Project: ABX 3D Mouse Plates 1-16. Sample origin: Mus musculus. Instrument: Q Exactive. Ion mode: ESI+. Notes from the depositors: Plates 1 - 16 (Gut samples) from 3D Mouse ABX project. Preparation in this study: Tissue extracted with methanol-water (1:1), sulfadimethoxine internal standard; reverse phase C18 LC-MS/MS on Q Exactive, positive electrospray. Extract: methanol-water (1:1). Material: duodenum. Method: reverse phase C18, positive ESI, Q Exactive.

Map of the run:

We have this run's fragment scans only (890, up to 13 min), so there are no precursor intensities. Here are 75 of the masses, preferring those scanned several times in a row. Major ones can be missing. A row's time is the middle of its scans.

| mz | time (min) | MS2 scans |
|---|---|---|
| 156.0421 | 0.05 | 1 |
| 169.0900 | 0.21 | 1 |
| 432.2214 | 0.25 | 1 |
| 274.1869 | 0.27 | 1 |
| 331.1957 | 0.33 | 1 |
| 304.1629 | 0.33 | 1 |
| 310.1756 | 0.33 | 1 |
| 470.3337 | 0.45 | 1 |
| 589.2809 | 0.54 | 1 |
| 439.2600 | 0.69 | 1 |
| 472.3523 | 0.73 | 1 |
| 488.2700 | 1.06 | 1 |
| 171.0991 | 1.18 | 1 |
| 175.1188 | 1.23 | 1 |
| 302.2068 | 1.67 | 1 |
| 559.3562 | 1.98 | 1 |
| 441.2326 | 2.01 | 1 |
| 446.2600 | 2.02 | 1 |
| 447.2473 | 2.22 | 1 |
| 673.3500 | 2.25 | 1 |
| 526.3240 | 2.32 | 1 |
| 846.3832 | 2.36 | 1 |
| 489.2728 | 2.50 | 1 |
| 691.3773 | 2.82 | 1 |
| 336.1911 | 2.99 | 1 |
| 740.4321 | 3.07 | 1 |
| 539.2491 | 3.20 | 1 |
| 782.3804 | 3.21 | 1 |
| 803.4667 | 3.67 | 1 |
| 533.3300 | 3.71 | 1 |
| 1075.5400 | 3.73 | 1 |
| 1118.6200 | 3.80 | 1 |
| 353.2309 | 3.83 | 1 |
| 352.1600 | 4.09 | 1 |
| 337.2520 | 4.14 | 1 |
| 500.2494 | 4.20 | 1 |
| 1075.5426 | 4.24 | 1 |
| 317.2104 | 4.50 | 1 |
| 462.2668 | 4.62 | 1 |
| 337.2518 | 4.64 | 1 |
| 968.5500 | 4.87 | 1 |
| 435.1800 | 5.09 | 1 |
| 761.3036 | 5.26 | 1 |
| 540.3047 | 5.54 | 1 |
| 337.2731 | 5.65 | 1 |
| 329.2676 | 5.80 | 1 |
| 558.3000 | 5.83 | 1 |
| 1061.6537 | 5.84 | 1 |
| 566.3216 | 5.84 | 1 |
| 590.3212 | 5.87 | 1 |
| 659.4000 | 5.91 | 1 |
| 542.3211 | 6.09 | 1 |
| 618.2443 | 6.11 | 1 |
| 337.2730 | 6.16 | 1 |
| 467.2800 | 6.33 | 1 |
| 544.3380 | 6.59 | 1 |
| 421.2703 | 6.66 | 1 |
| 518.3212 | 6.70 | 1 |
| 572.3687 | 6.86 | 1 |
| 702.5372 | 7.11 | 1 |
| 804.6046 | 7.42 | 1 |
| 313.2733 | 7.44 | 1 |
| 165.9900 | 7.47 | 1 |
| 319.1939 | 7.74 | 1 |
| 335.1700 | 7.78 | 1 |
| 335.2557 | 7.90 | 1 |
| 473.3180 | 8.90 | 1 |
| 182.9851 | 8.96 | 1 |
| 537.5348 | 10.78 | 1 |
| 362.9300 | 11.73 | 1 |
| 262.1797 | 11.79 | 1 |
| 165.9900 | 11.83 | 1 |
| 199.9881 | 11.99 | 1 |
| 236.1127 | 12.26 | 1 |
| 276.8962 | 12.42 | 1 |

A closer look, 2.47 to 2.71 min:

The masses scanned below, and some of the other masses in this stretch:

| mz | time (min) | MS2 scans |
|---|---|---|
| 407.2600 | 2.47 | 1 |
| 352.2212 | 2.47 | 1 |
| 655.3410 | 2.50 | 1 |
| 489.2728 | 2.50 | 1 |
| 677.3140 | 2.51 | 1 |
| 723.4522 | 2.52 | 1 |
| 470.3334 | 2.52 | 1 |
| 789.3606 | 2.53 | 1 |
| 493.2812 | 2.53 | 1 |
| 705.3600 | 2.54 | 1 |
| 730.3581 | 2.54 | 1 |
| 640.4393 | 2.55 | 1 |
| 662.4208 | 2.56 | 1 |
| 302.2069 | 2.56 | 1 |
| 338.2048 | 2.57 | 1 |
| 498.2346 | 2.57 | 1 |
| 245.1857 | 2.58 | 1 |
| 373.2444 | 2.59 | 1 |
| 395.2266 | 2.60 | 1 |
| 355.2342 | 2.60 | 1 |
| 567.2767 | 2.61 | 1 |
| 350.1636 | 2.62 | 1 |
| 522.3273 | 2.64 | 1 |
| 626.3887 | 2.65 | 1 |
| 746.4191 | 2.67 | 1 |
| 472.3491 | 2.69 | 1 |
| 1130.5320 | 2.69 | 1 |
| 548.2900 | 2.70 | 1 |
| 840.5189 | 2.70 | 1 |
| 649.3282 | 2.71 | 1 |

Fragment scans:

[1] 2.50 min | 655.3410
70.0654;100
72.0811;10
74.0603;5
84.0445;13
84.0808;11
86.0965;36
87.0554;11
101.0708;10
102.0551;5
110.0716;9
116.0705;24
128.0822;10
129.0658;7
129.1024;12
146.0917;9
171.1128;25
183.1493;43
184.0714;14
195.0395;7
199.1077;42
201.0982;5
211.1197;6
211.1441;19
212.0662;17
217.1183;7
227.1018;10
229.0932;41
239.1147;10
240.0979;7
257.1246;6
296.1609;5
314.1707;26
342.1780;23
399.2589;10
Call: Ion C28H47N8O10+, likely [M+H]+ of C28H46N8O10; structure open. Confidence 0.73. Likely class: Polypeptides.
Fragment ions:
342.1780 C14H24N5O5+
314.1707 C14H24N3O5+
257.1246 C10H17N4O4+
240.0979 C10H14N3O4+
239.1147 C10H15N4O3+
229.0932 C8H13N4O4+
227.1018 C10H15N2O4+
217.1183 C9H17N2O4+
212.0662 C8H10N3O4+
211.1441 C11H19N2O2+
211.1197 C9H15N4O2+
201.0982 C7H13N4O3+
199.1077 C9H15N2O3+
195.0395 C8H7N2O4+
184.0714 C7H10N3O3+
183.1493 C10H19N2O+
171.1128 C8H15N2O2+
146.0917 C5H12N3O2+
129.0658 C5H9N2O2+
128.0822 C5H10N3O+
116.0705 C5H10NO2+
110.0716 C5H8N3+
102.0551 C4H8NO2+
101.0708 C4H9N2O+
87.0554 C3H7N2O+
86.0965 C5H12N+
84.0808 C5H10N+
84.0445 C4H6NO+
74.0603 C3H8NO+
72.0811 C4H10N+
70.0654 C4H8N+

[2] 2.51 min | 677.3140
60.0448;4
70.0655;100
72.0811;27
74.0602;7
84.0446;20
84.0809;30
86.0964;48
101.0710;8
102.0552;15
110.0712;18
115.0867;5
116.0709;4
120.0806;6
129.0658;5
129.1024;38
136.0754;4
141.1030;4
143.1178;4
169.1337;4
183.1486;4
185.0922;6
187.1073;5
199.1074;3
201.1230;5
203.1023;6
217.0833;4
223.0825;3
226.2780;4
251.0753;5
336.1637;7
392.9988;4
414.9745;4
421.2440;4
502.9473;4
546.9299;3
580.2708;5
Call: Ion formula probably C29H46N6NaO11+. This ion alone may not settle the call. Confidence 0.62.
Fragment ions:
201.1230 C9H17N2O3+
187.1073 C8H15N2O3+
185.0922 C8H13N2O3+
183.1486 C10H19N2O+
141.1030 C7H13N2O+
136.0754 C8H10NO+
129.0658 C5H9N2O2+
120.0806 C8H10N+
116.0709 C5H10NO2+
115.0867 C5H11N2O+
110.0712 C5H8N3+
102.0552 C4H8NO2+
101.0710 C4H9N2O+
86.0964 C5H12N+
84.0809 C5H10N+
84.0446 C4H6NO+
74.0602 C3H8NO+
72.0811 C4H10N+
70.0655 C4H8N+
60.0448 C2H6NO+

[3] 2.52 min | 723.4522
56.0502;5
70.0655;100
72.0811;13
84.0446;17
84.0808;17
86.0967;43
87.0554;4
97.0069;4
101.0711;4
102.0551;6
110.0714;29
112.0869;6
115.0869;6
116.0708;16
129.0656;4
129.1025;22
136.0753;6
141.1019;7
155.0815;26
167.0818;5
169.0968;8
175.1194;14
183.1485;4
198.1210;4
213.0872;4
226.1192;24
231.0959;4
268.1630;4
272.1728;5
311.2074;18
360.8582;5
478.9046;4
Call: Ion formula probably C33H59N10O8+. Confidence 0.67.
Fragment ions:
268.1630 C9H18N9O+
226.1192 C10H16N3O3+
175.1194 C6H15N4O2+
169.0968 C8H13N2O2+
167.0818 C8H11N2O2+
155.0815 C7H11N2O2+
141.1019 C7H13N2O+
136.0753 C8H10NO+
116.0708 C5H10NO2+
115.0869 C5H11N2O+
112.0869 C5H10N3+
110.0714 C5H8N3+
102.0551 C4H8NO2+
101.0711 C4H9N2O+
86.0967 C5H12N+
84.0808 C5H10N+
84.0446 C4H6NO+
72.0811 C4H10N+
70.0655 C4H8N+
56.0502 C3H6N+

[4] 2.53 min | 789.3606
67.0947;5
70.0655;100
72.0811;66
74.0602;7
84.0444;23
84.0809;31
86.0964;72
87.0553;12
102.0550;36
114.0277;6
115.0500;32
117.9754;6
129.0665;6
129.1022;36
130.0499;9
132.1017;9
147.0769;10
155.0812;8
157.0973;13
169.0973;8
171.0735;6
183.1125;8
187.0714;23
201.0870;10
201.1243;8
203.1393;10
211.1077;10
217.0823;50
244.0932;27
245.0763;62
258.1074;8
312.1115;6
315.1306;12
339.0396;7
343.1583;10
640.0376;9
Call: Ion C32H53N8O15+, likely [M+H]+ of C32H52N8O15; structure open. Confidence 0.93.
Fragment ions:
245.0763 C9H13N2O6+
217.0823 C8H13N2O5+
211.1077 C10H15N2O3+
203.1393 C9H19N2O3+
201.1243 C9H17N2O3+
201.0870 C8H13N2O4+
187.0714 C7H11N2O4+
183.1125 C9H15N2O2+
169.0973 C8H13N2O2+
157.0973 C7H13N2O2+
155.0812 C7H11N2O2+
147.0769 C5H11N2O3+
132.1017 C6H14NO2+
130.0499 C5H8NO3+
129.0665 C5H9N2O2+
115.0500 C4H7N2O2+
102.0550 C4H8NO2+
87.0553 C3H7N2O+
86.0964 C5H12N+
84.0809 C5H10N+
84.0444 C4H6NO+
74.0602 C3H8NO+
72.0811 C4H10N+
70.0655 C4H8N+

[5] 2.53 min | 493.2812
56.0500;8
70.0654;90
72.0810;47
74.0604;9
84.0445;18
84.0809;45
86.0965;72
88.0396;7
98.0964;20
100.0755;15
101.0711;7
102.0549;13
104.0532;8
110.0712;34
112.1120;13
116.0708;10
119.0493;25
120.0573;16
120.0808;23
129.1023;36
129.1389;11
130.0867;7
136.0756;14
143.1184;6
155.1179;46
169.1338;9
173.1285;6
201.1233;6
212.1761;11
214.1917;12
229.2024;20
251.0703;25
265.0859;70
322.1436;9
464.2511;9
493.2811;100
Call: Ion formula probably C28H37N4O4+. Confidence 0.50.
Possible structures for C28H36N4O4 [M+H]+ (probability):
O=C1C2c3cc(ccc3OC2c2ccc(O)cc2)C2CC(O)=NCCCN1CCCCNCCCN2 (21%)
none of these (79%)
Fragment ions:
493.2811 precursor
322.1436 C20H20NO3+
265.0859 C17H13O3+
251.0703 C16H11O3+
229.2024 C11H25N4O+
214.1917 C11H24N3O+
212.1761 C11H22N3O+
201.1233 C9H17N2O3+
173.1285 C8H17N2O2+
169.1338 C9H17N2O+
155.1179 C8H15N2O+
143.1184 C7H15N2O+
136.0756 C8H10NO+
130.0867 C6H12NO2+
129.1389 C7H17N2+
120.0808 C8H10N+
120.0573 C8H8O+•
119.0493 C8H7O+
116.0708 C5H10NO2+
112.1120 C7H14N+
110.0712 C5H8N3+
102.0549 C4H8NO2+
101.0711 C4H9N2O+
100.0755 C5H10NO+
98.0964 C6H12N+
88.0396 C3H6NO2+
86.0965 C5H12N+
84.0809 C5H10N+
84.0445 C4H6NO+
74.0604 C3H8NO+
72.0810 C4H10N+
70.0654 C4H8N+
56.0500 C3H6N+

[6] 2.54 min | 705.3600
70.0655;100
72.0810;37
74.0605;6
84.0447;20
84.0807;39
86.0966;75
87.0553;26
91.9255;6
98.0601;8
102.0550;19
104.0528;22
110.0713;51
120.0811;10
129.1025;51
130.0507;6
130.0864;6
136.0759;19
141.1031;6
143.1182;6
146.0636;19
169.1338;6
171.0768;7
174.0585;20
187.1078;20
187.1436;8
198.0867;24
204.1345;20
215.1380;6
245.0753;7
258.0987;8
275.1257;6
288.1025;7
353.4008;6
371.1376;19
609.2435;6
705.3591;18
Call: By mass alone: 171.0768 C7H11N2O3+, 169.1338 C9H17N2O+, 143.1182 C7H15N2O+, 136.0759 C8H10NO+, 130.0864 C6H12NO2+, 120.0811 C8H10N+, 110.0713 C5H8N3+, 102.0550 C4H8NO2+, 98.0601 C5H8NO+, 87.0553 C3H7N2O+, 86.0966 C5H12N+, 84.0807 C5H10N+, 84.0447 C4H6NO+, 74.0605 C3H8NO+, 72.0810 C4H10N+, 70.0655 C4H8N+. Possible markers: 136.0759 (tyrosine immonium), 110.0713 (histidine immonium), 86.0966 (leucine or isoleucine immonium).

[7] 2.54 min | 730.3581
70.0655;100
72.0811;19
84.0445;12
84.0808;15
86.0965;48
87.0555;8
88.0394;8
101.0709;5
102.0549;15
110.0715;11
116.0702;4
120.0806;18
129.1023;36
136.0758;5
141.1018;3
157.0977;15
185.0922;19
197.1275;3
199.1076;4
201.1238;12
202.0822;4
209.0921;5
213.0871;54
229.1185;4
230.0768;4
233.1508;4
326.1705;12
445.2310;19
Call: By mass alone: 157.0977 C7H13N2O2+, 120.0806 C8H10N+, 110.0715 C5H8N3+, 102.0549 C4H8NO2+, 101.0709 C4H9N2O+, 88.0394 C3H6NO2+, 87.0555 C3H7N2O+, 86.0965 C5H12N+, 84.0808 C5H10N+, 84.0445 C4H6NO+, 72.0811 C4H10N+, 70.0655 C4H8N+. Possible markers: 120.0806 (phenylalanine immonium), 86.0965 (leucine or isoleucine immonium), 84.0808 (lysine or pipecolate immonium).

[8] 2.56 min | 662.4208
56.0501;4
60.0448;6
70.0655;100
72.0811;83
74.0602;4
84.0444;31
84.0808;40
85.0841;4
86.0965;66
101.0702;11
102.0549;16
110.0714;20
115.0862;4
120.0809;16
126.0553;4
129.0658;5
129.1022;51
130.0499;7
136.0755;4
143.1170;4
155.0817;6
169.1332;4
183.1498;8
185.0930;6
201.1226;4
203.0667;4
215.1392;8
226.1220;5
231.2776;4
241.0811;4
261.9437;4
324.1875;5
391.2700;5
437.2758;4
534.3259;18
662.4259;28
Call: Ion formula probably C31H57N7NaO7+. Confidence 0.68.
Fragment ions:
662.4259 precursor
534.3259 C25H45N5NaO6+
324.1875 C11H26N5O6+
226.1220 C15H16NO+
215.1392 C10H19N2O3+
201.1226 C9H17N2O3+
183.1498 C10H19N2O+
169.1332 C9H17N2O+
155.0817 C7H11N2O2+
143.1170 C7H15N2O+
136.0755 C8H10NO+
130.0499 C5H8NO3+
129.0658 C5H9N2O2+
120.0809 C8H10N+
110.0714 C5H8N3+
102.0549 C4H8NO2+
101.0702 C4H9N2O+
86.0965 C5H12N+
84.0808 C5H10N+
84.0444 C4H6NO+
74.0602 C3H8NO+
72.0811 C4H10N+
70.0655 C4H8N+
60.0448 C2H6NO+

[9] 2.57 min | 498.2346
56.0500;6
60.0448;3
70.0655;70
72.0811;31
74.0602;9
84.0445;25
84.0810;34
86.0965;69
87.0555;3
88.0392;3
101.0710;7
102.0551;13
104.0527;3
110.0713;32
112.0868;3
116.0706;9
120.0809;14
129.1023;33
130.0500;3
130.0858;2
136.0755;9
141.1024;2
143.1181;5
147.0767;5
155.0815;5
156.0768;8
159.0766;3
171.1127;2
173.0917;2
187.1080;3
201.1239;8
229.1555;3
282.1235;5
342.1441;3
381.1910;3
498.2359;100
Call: By mass alone: 156.0768 C6H10N3O2+, 155.0815 C7H11N2O2+, 147.0767 C5H11N2O3+, 143.1181 C7H15N2O+, 136.0755 C8H10NO+, 120.0809 C8H10N+, 116.0706 C5H10NO2+, 110.0713 C5H8N3+, 102.0551 C4H8NO2+, 101.0710 C4H9N2O+, 86.0965 C5H12N+, 84.0810 C5H10N+, 84.0445 C4H6NO+, 74.0602 C3H8NO+, 72.0811 C4H10N+, 70.0655 C4H8N+, 56.0500 C3H6N+. Possible markers: 120.0809 (phenylalanine immonium), 110.0713 (histidine immonium), 86.0965 (leucine or isoleucine immonium). Candidate ion formulas, none certain: C25H32N5O6+, score 0.23.

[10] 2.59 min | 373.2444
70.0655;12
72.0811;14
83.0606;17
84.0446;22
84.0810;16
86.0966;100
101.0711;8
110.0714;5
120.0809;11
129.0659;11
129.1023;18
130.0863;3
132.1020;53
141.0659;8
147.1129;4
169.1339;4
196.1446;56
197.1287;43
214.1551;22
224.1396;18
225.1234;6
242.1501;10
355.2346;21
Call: Ion C17H33N4O5+, likely [M+H]+ of C17H32N4O5; structure open. Confidence 0.98.
Possible structures for C17H32N4O5 [M+H]+ (probability):
Gln-Ile-Leu, CCC(C)C(NC(=O)C(N)CCC(N)=O)C(=O)NC(CC(C)C)C(=O)O (8%)
Gln-Leu-Ile, CCC(C)C(NC(=O)C(CC(C)C)NC(=O)C(N)CCC(N)=O)C(=O)O (5%)
Gln-Leu-Leu, CC(C)CC(NC(=O)C(CC(C)C)NC(=O)C(N)CCC(N)=O)C(=O)O (5%)
none of these (82%)
Fragment ions:
355.2346 C17H31N4O4+
242.1501 C11H20N3O3+
225.1234 C11H17N2O3+
224.1396 C11H18N3O2+
214.1551 C10H20N3O2+
197.1287 C10H17N2O2+
196.1446 C10H18N3O+
141.0659 C6H9N2O2+
132.1020 C6H14NO2+
129.0659 C5H9N2O2+
120.0809 C8H10N+
110.0714 C5H8N3+
101.0711 C4H9N2O+
86.0966 C5H12N+
84.0810 C5H10N+
84.0446 C4H6NO+
83.0606 C4H7N2+
72.0811 C4H10N+
70.0655 C4H8N+

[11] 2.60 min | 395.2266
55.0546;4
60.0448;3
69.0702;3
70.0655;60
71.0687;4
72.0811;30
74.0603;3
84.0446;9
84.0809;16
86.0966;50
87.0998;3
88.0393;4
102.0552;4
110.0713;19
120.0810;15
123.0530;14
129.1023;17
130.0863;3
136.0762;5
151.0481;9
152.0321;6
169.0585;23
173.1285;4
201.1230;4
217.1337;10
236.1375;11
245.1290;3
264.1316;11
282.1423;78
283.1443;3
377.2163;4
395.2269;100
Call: Comes out with scan 10, and together they fit one molecule, C17H32N4O5, as [M+H]+ there and [M+Na]+ here. The ion is then C17H32N4NaO5+.
Fragment ions:
395.2269 precursor
377.2163 C17H30N4NaO4+
282.1423 C11H21N3NaO4+
264.1316 C11H19N3NaO3+
245.1290 C14H17N2O2+
236.1375 C10H19N3NaO2+
217.1337 C13H17N2O+
201.1230 C9H17N2O3+
173.1285 C8H17N2O2+
169.0585 C5H10N2NaO3+
152.0321 C5H7NNaO3+
151.0481 C5H8N2NaO2+
136.0762 C8H10NO+
123.0530 C4H8N2NaO+
120.0810 C8H10N+
110.0713 C5H8N3+
102.0552 C4H8NO2+
88.0393 C3H6NO2+
86.0966 C5H12N+
84.0809 C5H10N+
84.0446 C4H6NO+
74.0603 C3H8NO+
72.0811 C4H10N+
70.0655 C4H8N+
55.0546 C4H7+

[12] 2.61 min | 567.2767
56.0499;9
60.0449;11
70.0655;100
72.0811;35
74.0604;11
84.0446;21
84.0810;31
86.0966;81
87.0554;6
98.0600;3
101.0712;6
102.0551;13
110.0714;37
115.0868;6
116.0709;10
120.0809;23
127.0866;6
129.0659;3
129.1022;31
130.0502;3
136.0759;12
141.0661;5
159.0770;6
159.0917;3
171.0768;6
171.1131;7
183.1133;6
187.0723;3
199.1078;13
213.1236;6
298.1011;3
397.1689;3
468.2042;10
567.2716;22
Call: Ion formula probably C25H39N6O9+. This ion alone may not settle the call. Confidence 0.63.
Fragment ions:
567.2716 precursor
213.1236 C10H17N2O3+
199.1078 C9H15N2O3+
183.1133 C9H15N2O2+
171.1131 C8H15N2O2+
171.0768 C7H11N2O3+
159.0770 C6H11N2O3+
141.0661 C6H9N2O2+
136.0759 C8H10NO+
127.0866 C6H11N2O+
120.0809 C8H10N+
116.0709 C5H10NO2+
115.0868 C5H11N2O+
110.0714 C5H8N3+
102.0551 C4H8NO2+
101.0712 C4H9N2O+
87.0554 C3H7N2O+
86.0966 C5H12N+
84.0810 C5H10N+
84.0446 C4H6NO+
74.0604 C3H8NO+
72.0811 C4H10N+
70.0655 C4H8N+
60.0449 C2H6NO+
56.0499 C3H6N+

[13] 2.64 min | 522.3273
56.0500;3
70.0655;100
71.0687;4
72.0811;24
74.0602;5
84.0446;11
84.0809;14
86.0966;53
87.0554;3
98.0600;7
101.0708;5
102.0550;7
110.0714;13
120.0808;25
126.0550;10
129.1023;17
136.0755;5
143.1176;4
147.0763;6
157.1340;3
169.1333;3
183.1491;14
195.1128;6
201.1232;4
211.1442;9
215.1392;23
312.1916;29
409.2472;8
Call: Ion C26H44N5O6+, likely [M+H]+ of C26H43N5O6; structure open. Confidence 0.98. Likely class: Polypeptides.
Fragment ions:
312.1916 C15H26N3O4+
215.1392 C10H19N2O3+
211.1442 C11H19N2O2+
195.1128 C10H15N2O2+
183.1491 C10H19N2O+
147.0763 C5H11N2O3+
143.1176 C7H15N2O+
136.0755 C8H10NO+
126.0550 C6H8NO2+
120.0808 C8H10N+
110.0714 C5H8N3+
102.0550 C4H8NO2+
101.0708 C4H9N2O+
98.0600 C5H8NO+
86.0966 C5H12N+
84.0809 C5H10N+
84.0446 C4H6NO+
74.0602 C3H8NO+
72.0811 C4H10N+
70.0655 C4H8N+

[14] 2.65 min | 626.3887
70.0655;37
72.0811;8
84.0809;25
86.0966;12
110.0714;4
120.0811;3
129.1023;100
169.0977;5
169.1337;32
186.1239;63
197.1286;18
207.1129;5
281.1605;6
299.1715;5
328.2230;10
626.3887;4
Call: Ion formula probably C29H52N7O8+. Confidence 0.75.
Fragment ions:
626.3887 precursor
328.2230 C16H30N3O4+
299.1715 C13H23N4O4+
207.1129 C11H15N2O2+
197.1286 C10H17N2O2+
186.1239 C8H16N3O2+
169.1337 C9H17N2O+
169.0977 C8H13N2O2+
110.0714 C5H8N3+
86.0966 C5H12N+
84.0809 C5H10N+
72.0811 C4H10N+
70.0655 C4H8N+

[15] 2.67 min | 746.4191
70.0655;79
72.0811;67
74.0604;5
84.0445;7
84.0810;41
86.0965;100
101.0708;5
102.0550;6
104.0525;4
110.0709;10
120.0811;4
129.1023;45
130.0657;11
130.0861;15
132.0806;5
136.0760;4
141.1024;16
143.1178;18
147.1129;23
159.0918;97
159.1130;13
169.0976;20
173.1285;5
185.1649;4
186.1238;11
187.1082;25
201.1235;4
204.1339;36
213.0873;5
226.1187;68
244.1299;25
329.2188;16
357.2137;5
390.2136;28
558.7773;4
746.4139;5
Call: Ion C35H56N9O9+, likely [M+H]+ of C35H55N9O9; structure open. Confidence 0.80.
Fragment ions:
746.4139 precursor
226.1187 C10H16N3O3+
213.0873 C9H13N2O4+
204.1339 C8H18N3O3+
201.1235 C9H17N2O3+
187.1082 C8H15N2O3+
186.1238 C8H16N3O2+
185.1649 C10H21N2O+
173.1285 C8H17N2O2+
169.0976 C8H13N2O2+
159.1130 C7H15N2O2+
159.0918 C10H11N2+
147.1129 C6H15N2O2+
143.1178 C7H15N2O+
141.1024 C7H13N2O+
136.0760 C8H10NO+
132.0806 C9H10N+
130.0861 C6H12NO2+
130.0657 C9H8N+
120.0811 C8H10N+
110.0709 C5H8N3+
102.0550 C4H8NO2+
101.0708 C4H9N2O+
86.0965 C5H12N+
84.0810 C5H10N+
84.0445 C4H6NO+
74.0604 C3H8NO+
72.0811 C4H10N+
70.0655 C4H8N+

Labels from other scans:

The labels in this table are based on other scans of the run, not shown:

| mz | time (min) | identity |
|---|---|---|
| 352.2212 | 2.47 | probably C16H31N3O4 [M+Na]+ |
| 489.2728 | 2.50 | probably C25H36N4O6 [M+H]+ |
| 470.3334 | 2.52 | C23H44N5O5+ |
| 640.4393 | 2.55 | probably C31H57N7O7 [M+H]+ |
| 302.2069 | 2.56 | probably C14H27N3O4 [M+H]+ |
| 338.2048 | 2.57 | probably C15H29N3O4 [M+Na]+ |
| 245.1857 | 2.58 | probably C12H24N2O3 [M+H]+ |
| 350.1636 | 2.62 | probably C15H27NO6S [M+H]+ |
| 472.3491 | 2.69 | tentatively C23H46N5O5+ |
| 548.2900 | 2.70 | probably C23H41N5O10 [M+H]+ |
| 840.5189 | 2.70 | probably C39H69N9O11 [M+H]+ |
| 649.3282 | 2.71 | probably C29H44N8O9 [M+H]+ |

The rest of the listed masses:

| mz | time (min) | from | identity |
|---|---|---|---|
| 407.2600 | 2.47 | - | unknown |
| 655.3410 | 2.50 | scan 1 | probably C28H46N8O10 [M+H]+ |
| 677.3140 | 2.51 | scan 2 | tentatively C29H46N6NaO11+ |
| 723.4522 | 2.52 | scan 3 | tentatively C33H59N10O8+ |
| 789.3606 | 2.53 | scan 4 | probably C32H52N8O15 [M+H]+ |
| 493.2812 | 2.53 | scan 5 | tentatively C28H37N4O4+ |
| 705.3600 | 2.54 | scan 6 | unknown |
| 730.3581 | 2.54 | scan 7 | unknown |
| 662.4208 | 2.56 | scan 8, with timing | probably [M+Na]+ of the molecule that gives 640.4393 (C31H57N7O7) |
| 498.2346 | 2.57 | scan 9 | unknown |
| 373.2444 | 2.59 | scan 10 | probably C17H32N4O5 [M+H]+ |
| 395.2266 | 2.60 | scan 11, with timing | probably [M+Na]+ of the molecule that gives 373.2444 (C17H32N4O5) |
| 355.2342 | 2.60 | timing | probably [M+H-H2O]+ of the molecule that gives 373.2444 (C17H32N4O5) |
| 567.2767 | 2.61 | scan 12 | tentatively C25H39N6O9+ |
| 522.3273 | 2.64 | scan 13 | probably C26H43N5O6 [M+H]+ |
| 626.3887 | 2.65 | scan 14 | tentatively C29H52N7O8+ |
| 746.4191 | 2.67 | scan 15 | probably C35H55N9O9 [M+H]+ |
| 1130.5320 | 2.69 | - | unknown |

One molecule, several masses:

- At 2.55 min, 2 masses probably come from one molecule, C31H57N7O7: 640.4393 [M+H]+ and 662.4208 [M+Na]+.
- At 2.59 min, 3 masses probably come from one molecule, C17H32N4O5: 373.2444 [M+H]+, 395.2266 [M+Na]+ and 355.2342 [M+H-H2O]+.